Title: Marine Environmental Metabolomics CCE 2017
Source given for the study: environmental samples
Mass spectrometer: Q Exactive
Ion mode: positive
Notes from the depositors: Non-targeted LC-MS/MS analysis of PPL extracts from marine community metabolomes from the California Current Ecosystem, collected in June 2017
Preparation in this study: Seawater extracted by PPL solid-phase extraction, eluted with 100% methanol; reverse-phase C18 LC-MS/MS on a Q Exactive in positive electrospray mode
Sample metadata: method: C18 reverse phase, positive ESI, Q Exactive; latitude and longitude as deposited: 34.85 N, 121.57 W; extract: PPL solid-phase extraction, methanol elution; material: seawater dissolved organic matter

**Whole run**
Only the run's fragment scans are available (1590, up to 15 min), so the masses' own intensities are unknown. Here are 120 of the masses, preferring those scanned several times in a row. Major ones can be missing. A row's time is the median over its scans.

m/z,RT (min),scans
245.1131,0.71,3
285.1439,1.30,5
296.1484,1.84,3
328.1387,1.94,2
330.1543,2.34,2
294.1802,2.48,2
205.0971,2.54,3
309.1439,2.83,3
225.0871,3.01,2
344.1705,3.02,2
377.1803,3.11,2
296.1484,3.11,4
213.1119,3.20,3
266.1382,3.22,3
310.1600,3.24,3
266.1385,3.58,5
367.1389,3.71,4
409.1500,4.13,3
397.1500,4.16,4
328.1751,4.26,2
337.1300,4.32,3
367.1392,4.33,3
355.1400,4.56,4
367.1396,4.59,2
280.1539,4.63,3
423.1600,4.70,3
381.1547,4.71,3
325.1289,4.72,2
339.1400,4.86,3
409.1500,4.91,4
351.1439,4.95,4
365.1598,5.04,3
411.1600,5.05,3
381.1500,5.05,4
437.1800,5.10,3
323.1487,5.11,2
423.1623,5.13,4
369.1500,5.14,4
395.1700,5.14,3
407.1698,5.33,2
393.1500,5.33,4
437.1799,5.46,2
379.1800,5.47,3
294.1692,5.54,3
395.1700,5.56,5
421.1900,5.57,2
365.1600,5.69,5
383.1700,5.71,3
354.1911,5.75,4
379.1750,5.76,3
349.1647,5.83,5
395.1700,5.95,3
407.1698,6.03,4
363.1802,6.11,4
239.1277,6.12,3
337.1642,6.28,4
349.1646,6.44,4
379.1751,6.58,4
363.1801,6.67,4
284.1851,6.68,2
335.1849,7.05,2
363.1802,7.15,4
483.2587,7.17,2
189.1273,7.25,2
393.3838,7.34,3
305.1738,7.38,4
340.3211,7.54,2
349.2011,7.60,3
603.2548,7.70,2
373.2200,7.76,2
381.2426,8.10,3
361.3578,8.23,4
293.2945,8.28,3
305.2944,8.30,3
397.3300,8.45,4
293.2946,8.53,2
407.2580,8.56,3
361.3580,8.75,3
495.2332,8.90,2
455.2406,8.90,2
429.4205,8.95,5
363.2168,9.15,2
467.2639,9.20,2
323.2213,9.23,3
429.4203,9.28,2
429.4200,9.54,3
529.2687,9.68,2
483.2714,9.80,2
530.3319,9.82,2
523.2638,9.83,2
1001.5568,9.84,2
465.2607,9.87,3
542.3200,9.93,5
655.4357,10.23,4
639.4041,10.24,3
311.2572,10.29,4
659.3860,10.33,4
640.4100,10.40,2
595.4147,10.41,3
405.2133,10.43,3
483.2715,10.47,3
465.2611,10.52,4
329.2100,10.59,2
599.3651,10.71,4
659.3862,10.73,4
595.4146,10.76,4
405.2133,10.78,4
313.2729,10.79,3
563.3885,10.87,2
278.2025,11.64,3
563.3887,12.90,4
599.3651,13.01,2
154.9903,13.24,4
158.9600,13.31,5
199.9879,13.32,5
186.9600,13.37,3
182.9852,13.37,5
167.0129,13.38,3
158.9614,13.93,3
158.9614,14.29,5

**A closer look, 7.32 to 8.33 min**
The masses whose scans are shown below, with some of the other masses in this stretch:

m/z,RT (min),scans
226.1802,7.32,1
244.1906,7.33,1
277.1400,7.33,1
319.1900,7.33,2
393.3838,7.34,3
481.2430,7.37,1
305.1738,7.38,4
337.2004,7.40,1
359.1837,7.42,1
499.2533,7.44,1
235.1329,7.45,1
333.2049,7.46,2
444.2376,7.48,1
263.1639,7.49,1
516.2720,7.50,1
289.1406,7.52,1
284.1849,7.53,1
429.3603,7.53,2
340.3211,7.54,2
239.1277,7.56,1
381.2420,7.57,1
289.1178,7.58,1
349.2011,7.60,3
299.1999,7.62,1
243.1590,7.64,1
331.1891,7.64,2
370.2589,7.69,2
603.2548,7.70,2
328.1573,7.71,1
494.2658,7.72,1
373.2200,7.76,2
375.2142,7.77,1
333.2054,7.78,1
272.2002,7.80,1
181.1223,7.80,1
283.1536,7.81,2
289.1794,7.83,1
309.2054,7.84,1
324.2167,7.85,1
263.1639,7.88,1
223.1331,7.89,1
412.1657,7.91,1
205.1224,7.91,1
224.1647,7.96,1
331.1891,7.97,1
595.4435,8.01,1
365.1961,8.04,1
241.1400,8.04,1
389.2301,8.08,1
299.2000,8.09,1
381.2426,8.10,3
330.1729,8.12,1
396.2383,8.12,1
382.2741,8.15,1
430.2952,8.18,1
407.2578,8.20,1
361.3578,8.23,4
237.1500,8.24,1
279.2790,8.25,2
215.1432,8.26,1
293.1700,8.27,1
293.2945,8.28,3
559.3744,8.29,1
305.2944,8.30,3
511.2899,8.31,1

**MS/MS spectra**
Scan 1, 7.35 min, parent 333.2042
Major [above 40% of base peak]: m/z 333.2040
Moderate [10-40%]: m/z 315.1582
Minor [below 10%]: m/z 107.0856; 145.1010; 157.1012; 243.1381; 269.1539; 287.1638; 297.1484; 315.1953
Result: Small ions: 157.1012 C12H13+, 107.0856 C8H11+.

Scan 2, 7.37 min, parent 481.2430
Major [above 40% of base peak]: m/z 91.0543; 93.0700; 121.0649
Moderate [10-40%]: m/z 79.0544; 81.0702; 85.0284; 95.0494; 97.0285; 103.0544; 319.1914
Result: Composition C25H37O9+; not identified further. Estimated probability 0.93.
Peaks: 319.1914 C19H27O4+; 121.0649 C8H9O+; 103.0544 C8H7+; 97.0285 C5H5O2+; 95.0494 C6H7O+; 93.0700 C7H9+; 91.0543 C7H7+; 85.0284 C4H5O2+; 81.0702 C6H9+; 79.0544 C6H7+

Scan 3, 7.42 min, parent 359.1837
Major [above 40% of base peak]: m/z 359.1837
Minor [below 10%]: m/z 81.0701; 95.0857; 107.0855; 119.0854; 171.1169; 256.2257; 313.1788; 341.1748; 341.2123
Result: Precursor loses CH2O2 to 313.1788. Small ions: 171.1169 C13H15+, 119.0854 C9H11+, 107.0855 C8H11+, 95.0857 C7H11+, 81.0701 C6H9+. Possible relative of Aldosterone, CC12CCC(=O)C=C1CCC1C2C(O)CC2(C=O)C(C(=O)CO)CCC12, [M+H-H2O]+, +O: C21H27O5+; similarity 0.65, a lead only.

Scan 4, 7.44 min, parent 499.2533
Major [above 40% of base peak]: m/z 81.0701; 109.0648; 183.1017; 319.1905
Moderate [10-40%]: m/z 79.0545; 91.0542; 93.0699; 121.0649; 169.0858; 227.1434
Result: [M+H]+ of C25H38O10; a weak lead is COC(=O)CCC1C(OC(C)=O)CC(OC(C)=O)C1C=CC(CCCC(C)OC(C)=O)OC(C)=O or something close to it. Estimated probability 0.50.
Peaks: 319.1905 C19H27O4+; 227.1434 C16H19O+; 183.1017 C10H15O3+; 169.0858 C9H13O3+; 121.0649 C8H9O+; 109.0648 C7H9O+; 93.0699 C7H9+; 91.0542 C7H7+; 81.0701 C6H9+; 79.0545 C6H7+

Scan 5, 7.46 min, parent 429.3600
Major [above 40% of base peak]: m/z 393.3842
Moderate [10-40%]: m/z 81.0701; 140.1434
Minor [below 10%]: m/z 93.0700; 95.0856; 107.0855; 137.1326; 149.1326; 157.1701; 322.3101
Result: Precursor loses HCl to 393.3842. Small ions: 157.1701 C9H21N2+, 149.1326 C11H17+, 140.1434 C9H18N+, 137.1326 C10H17+, 95.0856 C7H11+, 81.0701 C6H9+.

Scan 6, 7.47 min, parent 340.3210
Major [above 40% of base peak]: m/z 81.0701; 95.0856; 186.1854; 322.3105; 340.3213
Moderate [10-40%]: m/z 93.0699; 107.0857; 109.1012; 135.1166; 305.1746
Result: Tentative composition C21H42NO2+. Estimated probability 0.79.
Peaks: 340.3213 precursor; 322.3105 C21H40NO+ loss of H2O; 186.1854 C11H24NO+; 135.1166 C10H15+; 109.1012 C8H13+; 107.0857 C8H11+; 95.0856 C7H11+; 93.0699 C7H9+; 81.0701 C6H9+

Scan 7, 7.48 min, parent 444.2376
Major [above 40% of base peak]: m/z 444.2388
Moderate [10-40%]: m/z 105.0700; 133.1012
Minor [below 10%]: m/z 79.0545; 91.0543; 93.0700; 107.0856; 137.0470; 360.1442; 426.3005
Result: Likely formula C25H33NO6 ([M+H]+, ion C25H34NO6+). Estimated probability 0.76.
Peaks: 444.2388 precursor; 360.1442 C19H22NO6+ loss of C6H12; 137.0470 C7H7NO2+•; 107.0856 C8H11+; 105.0700 C8H9+; 93.0700 C7H9+; 91.0543 C7H7+; 79.0545 C6H7+

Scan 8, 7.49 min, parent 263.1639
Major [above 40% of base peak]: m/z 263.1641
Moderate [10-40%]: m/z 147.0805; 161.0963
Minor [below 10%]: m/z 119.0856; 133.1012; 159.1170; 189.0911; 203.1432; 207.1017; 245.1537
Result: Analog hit: artemisinin | CC1CCC2C(C)C(=O)OC3OC4(C)CCC1C32OO4 | [M+H-H2O]+ | delta -1.9793 | +CH2 -O. Ion formula C16H23O3+. The formula is firmer than the structure.
Peaks: 263.1641 precursor; 245.1537 C16H21O2+ loss of H2O; 207.1017 C12H15O3+ loss of C4H8; 203.1432 C14H19O+ loss of C2H4O2; 189.0911 C12H13O2+ loss of C4H10O; 161.0963 C11H13O+; 159.1170 C12H15+; 147.0805 C10H11O+; 119.0856 C9H11+

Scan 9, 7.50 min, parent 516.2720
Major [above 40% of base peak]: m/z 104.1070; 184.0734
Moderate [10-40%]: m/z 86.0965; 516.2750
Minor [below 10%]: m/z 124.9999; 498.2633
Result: Tentatively the lipid LPC 17:5;O (C25H42NO8P, [M+H]+). Estimated probability 0.75.
Peaks: 516.2750 precursor; 498.2633 C25H41NO7P+ loss of H2O; 184.0734 C5H15NO4P+; 124.9999 C2H6O4P+; 104.1070 C5H14NO+; 86.0965 C5H12N+

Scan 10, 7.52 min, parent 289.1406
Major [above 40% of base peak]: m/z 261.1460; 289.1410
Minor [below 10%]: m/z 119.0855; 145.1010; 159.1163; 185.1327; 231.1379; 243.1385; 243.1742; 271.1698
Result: Likely formula C15H22O4 ([M+Na]+, ion C15H22NaO4+). Another ion of the same compound would help confirm this. Estimated probability 0.91.
Peaks: 289.1410 precursor; 261.1460 C14H22NaO3+ loss of CO; 231.1379 C15H19O2+; 185.1327 C14H17+; 159.1163 C12H15+; 119.0855 C9H11+

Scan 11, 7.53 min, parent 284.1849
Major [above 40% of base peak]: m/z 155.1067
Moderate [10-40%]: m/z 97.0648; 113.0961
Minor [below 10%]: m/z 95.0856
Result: Comes out with scan 10, and the two masses fit one molecule, C15H22O4, as [M+Na]+ there and [M+NH4]+ here. That would make the ion C15H26NO4+.
Peaks: 155.1067 C9H15O2+; 113.0961 C7H13O+; 97.0648 C6H9O+; 95.0856 C7H11+

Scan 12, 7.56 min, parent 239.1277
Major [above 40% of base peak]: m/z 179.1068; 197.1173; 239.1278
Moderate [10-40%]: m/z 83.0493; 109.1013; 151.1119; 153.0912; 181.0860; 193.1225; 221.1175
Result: Likely formula C13H18O4 ([M+H]+, ion C13H19O4+). Estimated probability 0.97.
Peaks: 239.1278 precursor; 221.1175 C13H17O3+ loss of H2O; 197.1173 C11H17O3+ loss of C2H2O; 193.1225 C12H17O2+ loss of CH2O2; 181.0860 C10H13O3+ loss of C3H6O; 179.1068 C11H15O2+ loss of C2H4O2; 153.0912 C9H13O2+ loss of C4H6O2; 151.1119 C10H15O+ loss of C3H4O3; 109.1013 C8H13+; 83.0493 C5H7O+

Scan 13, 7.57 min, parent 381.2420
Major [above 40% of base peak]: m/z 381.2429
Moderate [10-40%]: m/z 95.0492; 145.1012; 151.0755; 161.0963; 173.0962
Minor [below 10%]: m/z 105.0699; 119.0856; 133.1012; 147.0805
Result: Composition C25H33O3+; not identified further. Estimated probability 0.96.
Peaks: 381.2429 precursor; 173.0962 C12H13O+; 161.0963 C11H13O+; 151.0755 C9H11O2+; 147.0805 C10H11O+; 119.0856 C9H11+; 105.0699 C8H9+; 95.0492 C6H7O+

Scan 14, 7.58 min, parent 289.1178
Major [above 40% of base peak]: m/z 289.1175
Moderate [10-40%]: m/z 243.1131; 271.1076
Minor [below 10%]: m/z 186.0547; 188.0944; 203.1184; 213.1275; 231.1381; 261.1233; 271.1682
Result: Likely formula C15H16N2O4 ([M+H]+, ion C15H17N2O4+). Estimated probability 0.97.
Peaks: 289.1175 precursor; 271.1076 C15H15N2O3+ loss of H2O; 261.1233 C14H17N2O3+ loss of CO; 243.1131 C14H15N2O2+ loss of CH2O2; 203.1184 C12H15N2O+ loss of C3H2O3; 188.0944 C11H12N2O+•; 186.0547 C11H8NO2+

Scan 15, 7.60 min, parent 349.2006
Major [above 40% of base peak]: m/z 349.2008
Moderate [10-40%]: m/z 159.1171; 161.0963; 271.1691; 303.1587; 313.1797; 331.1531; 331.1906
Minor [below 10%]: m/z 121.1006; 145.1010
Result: Composition C20H29O5+; not identified further. Estimated probability 0.99.
Peaks: 349.2008 precursor; 331.1906 C20H27O4+ loss of H2O; 313.1797 C20H25O3+ loss of 2 H2O; 303.1587 C18H23O4+ loss of C2H6O; 271.1691 C18H23O2+ loss of C2H6O3; 161.0963 C11H13O+; 159.1171 C12H15+; 121.1006 C9H13+

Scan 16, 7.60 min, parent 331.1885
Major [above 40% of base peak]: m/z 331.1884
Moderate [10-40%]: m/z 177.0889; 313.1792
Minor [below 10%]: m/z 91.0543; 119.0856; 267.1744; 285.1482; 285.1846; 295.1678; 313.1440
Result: Precursor loses H2O to 313.1792, 2 H2O to 295.1678. Small ions: 119.0856 C9H11+, 91.0543 C7H7+. Possible markers: 91.0543 (benzyl or tropylium).

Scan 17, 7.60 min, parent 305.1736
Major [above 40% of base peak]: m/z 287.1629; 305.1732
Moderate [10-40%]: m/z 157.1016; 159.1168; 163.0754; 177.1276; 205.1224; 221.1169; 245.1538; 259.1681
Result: Composition C18H25O4+; not identified further. Estimated probability 1.00.
Peaks: 305.1732 precursor; 245.1538 C16H21O2+ loss of C2H4O2; 221.1169 C13H17O3+ loss of C5H8O; 205.1224 C13H17O2+; 177.1276 C12H17O+; 163.0754 C10H11O2+; 159.1168 C12H15+; 157.1016 C12H13+

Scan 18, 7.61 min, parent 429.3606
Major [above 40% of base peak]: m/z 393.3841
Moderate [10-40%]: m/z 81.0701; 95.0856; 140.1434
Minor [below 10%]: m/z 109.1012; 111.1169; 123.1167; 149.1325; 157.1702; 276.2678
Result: Precursor loses HCl to 393.3841. Small ions: 157.1702 C9H21N2+, 149.1325 C11H17+, 140.1434 C9H18N+, 111.1169 C8H15+, 109.1012 C8H13+, 95.0856 C7H11+, 81.0701 C6H9+.

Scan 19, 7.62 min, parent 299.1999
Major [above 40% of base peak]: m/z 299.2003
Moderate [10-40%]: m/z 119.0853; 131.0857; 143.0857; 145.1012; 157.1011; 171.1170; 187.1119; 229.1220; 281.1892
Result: Composition C20H27O2+; not identified further. Estimated probability 1.00.
Peaks: 299.2003 precursor; 281.1892 C20H25O+ loss of H2O; 229.1220 C15H17O2+ loss of C5H10; 187.1119 C13H15O+; 171.1170 C13H15+; 157.1011 C12H13+; 143.0857 C11H11+; 131.0857 C10H11+; 119.0853 C9H11+

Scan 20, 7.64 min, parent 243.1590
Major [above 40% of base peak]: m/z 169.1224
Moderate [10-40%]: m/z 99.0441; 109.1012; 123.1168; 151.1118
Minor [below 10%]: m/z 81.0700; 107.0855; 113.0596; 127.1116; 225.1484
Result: Likely formula C13H22O4 ([M+H]+, ion C13H23O4+). Estimated probability 0.89.
Peaks: 225.1484 C13H21O3+ loss of H2O; 169.1224 C10H17O2+ loss of C3H6O2; 151.1118 C10H15O+ loss of C3H8O3; 127.1116 C8H15O+; 123.1168 C9H15+; 113.0596 C6H9O2+; 109.1012 C8H13+; 107.0855 C8H11+; 99.0441 C5H7O2+; 81.0700 C6H9+

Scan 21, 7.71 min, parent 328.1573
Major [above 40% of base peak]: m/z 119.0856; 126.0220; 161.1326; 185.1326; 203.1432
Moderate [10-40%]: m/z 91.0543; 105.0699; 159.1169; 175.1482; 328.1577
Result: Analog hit: FA 20:4 amide of taurine | [M+H]+ | delta -84.0939 | -C6H12. So [M+H]+ of C16H25NO4S. The link is tentative.
Peaks: 328.1577 precursor; 203.1432 C14H19O+; 185.1326 C14H17+; 175.1482 C13H19+; 161.1326 C12H17+; 159.1169 C12H15+; 126.0220 C2H8NO3S+; 119.0856 C9H11+; 105.0699 C8H9+; 91.0543 C7H7+

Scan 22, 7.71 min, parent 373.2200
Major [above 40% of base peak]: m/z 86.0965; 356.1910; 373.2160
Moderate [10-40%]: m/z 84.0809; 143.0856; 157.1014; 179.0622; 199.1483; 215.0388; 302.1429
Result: Small ions: 157.1014 C12H13+, 143.0856 C11H11+, 86.0965 C5H12N+, 84.0809 C5H10N+. Possible markers: 86.0965 (leucine or isoleucine immonium), 84.0809 (lysine or pipecolate immonium).

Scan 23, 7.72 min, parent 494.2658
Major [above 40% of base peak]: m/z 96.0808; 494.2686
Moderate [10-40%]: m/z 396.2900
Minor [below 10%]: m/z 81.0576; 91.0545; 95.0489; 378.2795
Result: Precursor loses H3PO4 to 396.2900. Small ions: 96.0808 C6H10N+, 95.0489 C6H7O+.

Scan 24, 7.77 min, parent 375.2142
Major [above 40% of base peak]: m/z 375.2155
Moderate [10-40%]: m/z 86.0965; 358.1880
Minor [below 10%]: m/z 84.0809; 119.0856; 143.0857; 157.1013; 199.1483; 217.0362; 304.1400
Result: Precursor loses NH3 to 358.1880. Small ions: 157.1013 C12H13+, 143.0857 C11H11+, 119.0856 C9H11+, 86.0965 C5H12N+, 84.0809 C5H10N+. Possible markers: 86.0965 (leucine or isoleucine immonium), 84.0809 (lysine or pipecolate immonium). Ranked ion formulas (unconfirmed): C18H35N2O2S2+ 0.13.

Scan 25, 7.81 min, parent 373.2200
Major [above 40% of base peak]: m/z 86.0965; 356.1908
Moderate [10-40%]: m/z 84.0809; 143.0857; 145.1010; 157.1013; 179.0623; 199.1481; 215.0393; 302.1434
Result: Small ions: 157.1013 C12H13+, 143.0857 C11H11+, 86.0965 C5H12N+, 84.0809 C5H10N+. Possible markers: 86.0965 (leucine or isoleucine immonium).

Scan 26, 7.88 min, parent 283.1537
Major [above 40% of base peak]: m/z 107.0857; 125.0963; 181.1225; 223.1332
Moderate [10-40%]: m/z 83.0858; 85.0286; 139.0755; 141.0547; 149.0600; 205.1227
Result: Likely formula C15H22O5 ([M+H]+, ion C15H23O5+). Estimated probability 0.89.
Peaks: 223.1332 C13H19O3+ loss of C2H4O2; 205.1227 C13H17O2+ loss of C2H6O3; 181.1225 C11H17O2+; 149.0600 C9H9O2+; 141.0547 C7H9O3+; 139.0755 C8H11O2+; 125.0963 C8H13O+; 107.0857 C8H11+; 85.0286 C4H5O2+; 83.0858 C6H11+

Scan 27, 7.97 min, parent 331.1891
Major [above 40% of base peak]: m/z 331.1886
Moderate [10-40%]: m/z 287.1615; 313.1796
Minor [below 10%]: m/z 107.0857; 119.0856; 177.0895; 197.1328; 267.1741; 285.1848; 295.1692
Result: Tentative composition C20H27O4+. This scan alone may not settle the call. Estimated probability 0.71.
Peaks: 331.1886 precursor; 313.1796 C20H25O3+ loss of H2O; 295.1692 C20H23O2+ loss of 2 H2O; 285.1848 C19H25O2+ loss of CH2O2; 267.1741 C19H23O+ loss of CH2O2 + H2O; 197.1328 C15H17+; 119.0856 C9H11+; 107.0857 C8H11+

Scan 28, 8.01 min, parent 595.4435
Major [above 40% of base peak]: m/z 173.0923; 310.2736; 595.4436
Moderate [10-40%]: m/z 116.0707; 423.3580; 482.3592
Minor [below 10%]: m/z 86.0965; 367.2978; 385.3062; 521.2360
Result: Tentative composition C32H59N4O6+. Estimated probability 0.51.
Peaks: 595.4436 precursor; 482.3592 C26H48N3O5+; 423.3580 C25H47N2O3+; 385.3062 C21H41N2O4+; 310.2736 C19H36NO2+; 173.0923 C7H13N2O3+; 116.0707 C5H10NO2+; 86.0965 C5H12N+

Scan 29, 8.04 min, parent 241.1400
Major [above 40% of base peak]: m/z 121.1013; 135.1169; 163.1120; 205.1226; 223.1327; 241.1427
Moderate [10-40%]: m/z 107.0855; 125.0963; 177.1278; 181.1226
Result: Unassigned.

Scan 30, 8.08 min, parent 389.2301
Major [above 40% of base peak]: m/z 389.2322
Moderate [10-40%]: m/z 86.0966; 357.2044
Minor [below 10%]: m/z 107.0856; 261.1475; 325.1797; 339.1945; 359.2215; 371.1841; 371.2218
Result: Precursor loses CH4O to 357.2044. Small ions: 107.0856 C8H11+, 86.0966 C5H12N+. Possible markers: 86.0966 (leucine or isoleucine immonium).

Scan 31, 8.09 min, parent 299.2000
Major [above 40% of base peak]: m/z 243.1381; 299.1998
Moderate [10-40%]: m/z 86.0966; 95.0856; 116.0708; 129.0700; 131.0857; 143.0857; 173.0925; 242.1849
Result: Precursor loses C4H8 to 243.1381. Small ions: 143.0857 C11H11+, 131.0857 C10H11+, 129.0700 C10H9+, 95.0856 C7H11+, 86.0966 C5H12N+. Possible markers: 86.0966 (leucine or isoleucine immonium).

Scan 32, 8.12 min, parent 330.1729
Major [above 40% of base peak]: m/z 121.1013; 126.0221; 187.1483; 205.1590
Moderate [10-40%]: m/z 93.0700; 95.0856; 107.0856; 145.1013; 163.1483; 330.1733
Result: Tentatively the lipid FA 14:3 amide of taurine (C16H27NO4S, [M+H]+). Estimated probability 0.71.
Peaks: 330.1733 precursor; 205.1590 C14H21O+; 187.1483 C14H19+; 163.1483 C12H19+; 126.0221 C2H8NO3S+; 121.1013 C9H13+; 107.0856 C8H11+; 95.0856 C7H11+; 93.0700 C7H9+

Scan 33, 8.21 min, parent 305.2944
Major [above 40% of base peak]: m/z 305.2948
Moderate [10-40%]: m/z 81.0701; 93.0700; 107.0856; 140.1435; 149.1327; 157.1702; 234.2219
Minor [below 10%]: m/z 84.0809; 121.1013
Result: Formula C20H36N2 ([M+H]+), rings plus double bonds: 4. No structure assigned.
Peaks: 305.2948 precursor; 234.2219 C16H28N+ loss of C4H9N; 157.1702 C9H21N2+; 149.1327 C11H17+; 140.1435 C9H18N+; 121.1013 C9H13+; 107.0856 C8H11+; 93.0700 C7H9+; 84.0809 C5H10N+; 81.0701 C6H9+

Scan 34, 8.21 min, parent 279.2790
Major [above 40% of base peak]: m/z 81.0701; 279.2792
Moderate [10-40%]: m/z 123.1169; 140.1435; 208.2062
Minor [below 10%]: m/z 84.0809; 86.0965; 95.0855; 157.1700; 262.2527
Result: Best formula C18H34N2 as [M+H]+; not identified further.
Peaks: 279.2792 precursor; 262.2527 C18H32N+ loss of NH3; 208.2062 C14H26N+ loss of C4H9N; 157.1700 C9H21N2+; 140.1435 C9H18N+; 123.1169 C9H15+; 95.0855 C7H11+; 86.0965 C5H12N+; 84.0809 C5H10N+; 81.0701 C6H9+

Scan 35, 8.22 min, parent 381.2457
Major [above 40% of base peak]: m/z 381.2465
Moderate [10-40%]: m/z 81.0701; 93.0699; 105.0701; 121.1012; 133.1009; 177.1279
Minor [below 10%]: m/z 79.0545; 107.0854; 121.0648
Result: Ranked ion formulas (unconfirmed): C22H37O3S+ 0.56. Assuming C22H37O3S+: fragment formulas: 177.1279 C12H17O+, 121.1012 C9H13+, 121.0648 C8H9O+, 107.0854 C8H11+, 105.0701 C8H9+, 93.0699 C7H9+, 81.0701 C6H9+, 79.0545 C6H7+.

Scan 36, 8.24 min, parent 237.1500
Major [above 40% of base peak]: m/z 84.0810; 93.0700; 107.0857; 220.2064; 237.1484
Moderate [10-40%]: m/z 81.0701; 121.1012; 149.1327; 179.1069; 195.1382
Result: Small ions: 149.1327 C11H17+, 121.1012 C9H13+, 107.0857 C8H11+, 93.0700 C7H9+, 81.0701 C6H9+.

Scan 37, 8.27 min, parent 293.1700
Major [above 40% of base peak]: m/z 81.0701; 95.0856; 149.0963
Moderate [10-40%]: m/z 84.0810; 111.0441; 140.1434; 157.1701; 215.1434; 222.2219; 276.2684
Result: Small ions: 157.1701 C9H21N2+, 149.0963 C10H13O+, 140.1434 C9H18N+, 95.0856 C7H11+, 84.0810 C5H10N+, 81.0701 C6H9+. Ranked ion formulas (unconfirmed): C12H25N2O6+ 0.17.

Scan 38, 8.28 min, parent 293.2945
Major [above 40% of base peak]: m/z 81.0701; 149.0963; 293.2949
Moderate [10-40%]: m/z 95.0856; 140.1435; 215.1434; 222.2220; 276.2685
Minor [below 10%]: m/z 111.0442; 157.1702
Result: Likely formula C19H36N2 ([M+H]+, ion C19H37N2+). This scan alone may not settle the call. Estimated probability 0.79.
Peaks: 293.2949 precursor; 276.2685 C19H34N+ loss of NH3; 222.2220 C15H28N+ loss of C4H9N; 157.1702 C9H21N2+; 140.1435 C9H18N+; 95.0856 C7H11+; 81.0701 C6H9+

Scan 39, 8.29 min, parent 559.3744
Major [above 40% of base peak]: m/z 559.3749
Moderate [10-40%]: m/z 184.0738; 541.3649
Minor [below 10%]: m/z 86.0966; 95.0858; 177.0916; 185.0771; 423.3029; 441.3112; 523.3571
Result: Precursor loses H2O to 541.3649. Small ions: 95.0858 C7H11+, 86.0966 C5H12N+.

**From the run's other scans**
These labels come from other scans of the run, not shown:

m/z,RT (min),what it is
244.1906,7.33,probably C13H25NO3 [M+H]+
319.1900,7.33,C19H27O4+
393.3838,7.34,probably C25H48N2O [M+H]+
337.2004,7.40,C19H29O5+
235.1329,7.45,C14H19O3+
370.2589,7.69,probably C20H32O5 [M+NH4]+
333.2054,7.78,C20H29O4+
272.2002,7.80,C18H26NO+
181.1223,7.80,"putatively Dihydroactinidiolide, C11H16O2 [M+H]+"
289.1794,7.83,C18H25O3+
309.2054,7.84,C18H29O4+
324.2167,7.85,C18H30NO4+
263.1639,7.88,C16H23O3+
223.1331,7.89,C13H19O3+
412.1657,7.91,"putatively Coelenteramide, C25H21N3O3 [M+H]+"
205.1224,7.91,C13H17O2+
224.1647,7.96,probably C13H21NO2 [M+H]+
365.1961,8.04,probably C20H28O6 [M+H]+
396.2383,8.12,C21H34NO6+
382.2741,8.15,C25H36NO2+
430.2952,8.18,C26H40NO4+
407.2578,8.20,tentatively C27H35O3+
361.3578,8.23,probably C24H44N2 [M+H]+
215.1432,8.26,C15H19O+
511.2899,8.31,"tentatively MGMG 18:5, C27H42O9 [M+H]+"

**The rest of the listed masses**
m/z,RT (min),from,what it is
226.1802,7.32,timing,probably [M+H-H2O]+ of the molecule that gives 244.1906 (C13H25NO3)
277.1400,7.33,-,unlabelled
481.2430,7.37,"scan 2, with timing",probably [M+H-H2O]+ of the molecule that gives 499.2533 (C25H38O10)
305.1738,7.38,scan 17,C18H25O4+
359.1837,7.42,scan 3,unlabelled
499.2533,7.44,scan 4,"tentatively COC(=O)CCC1C(OC(C)=O)CC(OC(C)=O)C1C=CC(CCCC(C)OC(C)=O)OC(C)=O or an isomer, C25H38O10 [M+H]+"
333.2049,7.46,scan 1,unlabelled
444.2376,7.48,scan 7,probably C25H33NO6 [M+H]+
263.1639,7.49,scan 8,C16H23O3+
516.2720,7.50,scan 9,"tentatively LPC 17:5;O, C25H42NO8P [M+H]+"
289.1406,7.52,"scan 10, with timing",probably [M+Na]+ of the molecule that gives 284.1849 (C15H22O4)
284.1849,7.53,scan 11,probably C15H22O4 [M+NH4]+
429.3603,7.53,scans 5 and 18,unlabelled
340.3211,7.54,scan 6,tentatively C21H42NO2+
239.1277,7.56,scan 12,probably C13H18O4 [M+H]+
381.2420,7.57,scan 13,C25H33O3+
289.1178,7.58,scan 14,probably C15H16N2O4 [M+H]+
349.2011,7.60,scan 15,C20H29O5+
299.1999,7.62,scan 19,C20H27O2+
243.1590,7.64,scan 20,probably C13H22O4 [M+H]+
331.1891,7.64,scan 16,unlabelled
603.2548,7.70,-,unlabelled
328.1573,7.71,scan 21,probably C16H25NO4S [M+H]+
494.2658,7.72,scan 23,unlabelled
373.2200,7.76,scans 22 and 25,unlabelled
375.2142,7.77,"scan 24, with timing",probably [M+Na]+ of the molecule that gives 370.2589 (C20H32O5)
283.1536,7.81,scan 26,probably C15H22O5 [M+H]+
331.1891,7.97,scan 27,tentatively C20H27O4+
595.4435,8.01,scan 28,tentatively C32H59N4O6+
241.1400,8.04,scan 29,unlabelled
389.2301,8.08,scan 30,unlabelled
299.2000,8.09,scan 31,unlabelled
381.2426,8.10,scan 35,unlabelled
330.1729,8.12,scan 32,"tentatively FA 14:3 amide of taurine, C16H27NO4S [M+H]+"
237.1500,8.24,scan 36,unlabelled
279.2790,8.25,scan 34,probably C18H34N2 [M+H]+
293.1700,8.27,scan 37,unlabelled
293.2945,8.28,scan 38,probably C19H36N2 [M+H]+
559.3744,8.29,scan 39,unlabelled
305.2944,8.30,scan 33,probably C20H36N2 [M+H]+

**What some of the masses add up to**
- At 7.33 min, 2 masses probably come from one molecule, C13H25NO3: 244.1906 [M+H]+ and 226.1802 [M+H-H2O]+.
- At 7.44 min, 2 masses probably come from one molecule, tentatively COC(=O)CCC1C(OC(C)=O)CC(OC(C)=O)C1C=CC(CCCC(C)OC(C)=O)OC(C)=O or an isomer (C25H38O10): 499.2533 [M+H]+ and 481.2430 [M+H-H2O]+.
- At 7.53 min, 2 masses probably come from one molecule, C15H22O4: 284.1849 [M+NH4]+ and 289.1406 [M+Na]+.
- At 7.69 min, 2 masses probably come from one molecule, C20H32O5: 370.2589 [M+NH4]+ and 375.2142 [M+Na]+.